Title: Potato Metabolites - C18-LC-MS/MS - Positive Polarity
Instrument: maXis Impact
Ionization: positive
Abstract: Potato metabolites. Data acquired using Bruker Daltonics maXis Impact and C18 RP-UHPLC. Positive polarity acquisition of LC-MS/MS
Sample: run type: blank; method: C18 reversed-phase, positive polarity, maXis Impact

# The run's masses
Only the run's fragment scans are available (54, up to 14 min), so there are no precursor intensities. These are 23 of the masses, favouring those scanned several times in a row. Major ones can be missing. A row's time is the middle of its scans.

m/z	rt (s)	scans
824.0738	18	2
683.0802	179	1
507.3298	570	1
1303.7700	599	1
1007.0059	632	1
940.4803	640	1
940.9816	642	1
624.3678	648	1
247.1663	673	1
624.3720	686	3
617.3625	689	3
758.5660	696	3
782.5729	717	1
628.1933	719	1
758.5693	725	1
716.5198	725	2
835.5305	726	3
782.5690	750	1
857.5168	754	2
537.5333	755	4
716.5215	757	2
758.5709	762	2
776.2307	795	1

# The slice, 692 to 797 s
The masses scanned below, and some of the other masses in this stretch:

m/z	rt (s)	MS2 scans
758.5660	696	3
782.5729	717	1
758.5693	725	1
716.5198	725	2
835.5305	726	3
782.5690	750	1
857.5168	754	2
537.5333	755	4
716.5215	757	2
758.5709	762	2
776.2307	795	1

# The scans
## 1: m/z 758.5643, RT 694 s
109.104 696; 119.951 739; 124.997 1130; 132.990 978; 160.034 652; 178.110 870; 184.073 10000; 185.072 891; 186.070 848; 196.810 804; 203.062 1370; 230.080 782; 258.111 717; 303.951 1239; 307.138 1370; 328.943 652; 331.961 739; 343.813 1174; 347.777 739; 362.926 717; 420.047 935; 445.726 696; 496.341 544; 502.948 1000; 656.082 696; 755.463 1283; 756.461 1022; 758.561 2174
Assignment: Probably PC 34:2, C42H80NO8P, as [M+H]+.
Annotated peaks:
- 758.561 C42H81NO8P+ precursor
- 496.341 C24H51NO7P+
- 184.073 C5H15NO4P+

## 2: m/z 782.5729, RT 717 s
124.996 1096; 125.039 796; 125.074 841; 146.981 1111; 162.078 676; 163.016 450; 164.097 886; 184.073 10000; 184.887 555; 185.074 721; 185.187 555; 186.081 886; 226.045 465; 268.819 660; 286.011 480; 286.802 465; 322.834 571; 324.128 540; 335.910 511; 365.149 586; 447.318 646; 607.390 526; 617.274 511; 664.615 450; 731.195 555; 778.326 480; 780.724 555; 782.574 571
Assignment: Probably PC 36:4, C44H80NO8P, as [M+H]+.
Annotated peaks:
- 782.574 C44H81NO8P+ precursor
- 365.149 C19H26O5P+
- 184.073 C5H15NO4P+
- 163.016 C5H8O4P+

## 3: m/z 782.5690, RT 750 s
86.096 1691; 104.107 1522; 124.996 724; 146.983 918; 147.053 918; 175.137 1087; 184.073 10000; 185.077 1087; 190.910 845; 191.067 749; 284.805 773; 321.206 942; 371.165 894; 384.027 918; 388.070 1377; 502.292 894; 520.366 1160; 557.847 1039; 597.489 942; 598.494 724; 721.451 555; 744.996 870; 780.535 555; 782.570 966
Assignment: Tentative composition C44H81NO8P+.
Annotated peaks:
- 782.570 C44H81NO8P+ precursor
- 502.292 C25H45NO7P+
- 321.206 C19H29O4+
- 184.073 C5H15NO4P+
- 146.983 C4H4O4P+
- 104.107 C5H14NO+
- 86.096 C5H12N+

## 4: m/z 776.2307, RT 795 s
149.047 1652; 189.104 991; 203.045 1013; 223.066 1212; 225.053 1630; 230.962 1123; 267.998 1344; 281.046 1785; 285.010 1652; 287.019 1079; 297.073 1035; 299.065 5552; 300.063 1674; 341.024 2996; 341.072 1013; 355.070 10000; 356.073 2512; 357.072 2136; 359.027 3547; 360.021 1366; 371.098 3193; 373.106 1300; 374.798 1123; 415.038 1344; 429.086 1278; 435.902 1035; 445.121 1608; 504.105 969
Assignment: Reads as siloxane background ion. This scan alone may not settle the call.

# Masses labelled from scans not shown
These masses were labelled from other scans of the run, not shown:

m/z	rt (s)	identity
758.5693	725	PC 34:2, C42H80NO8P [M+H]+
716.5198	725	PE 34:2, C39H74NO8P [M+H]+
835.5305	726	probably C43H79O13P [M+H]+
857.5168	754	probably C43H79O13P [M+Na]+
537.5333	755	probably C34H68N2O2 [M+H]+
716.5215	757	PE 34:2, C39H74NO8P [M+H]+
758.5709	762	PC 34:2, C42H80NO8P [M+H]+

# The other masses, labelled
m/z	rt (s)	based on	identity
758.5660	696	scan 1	likely PC 34:2, C42H80NO8P [M+H]+
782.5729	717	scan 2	likely PC 36:4, C44H80NO8P [M+H]+
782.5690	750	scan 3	tentatively C44H81NO8P+
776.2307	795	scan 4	probably a siloxane background ion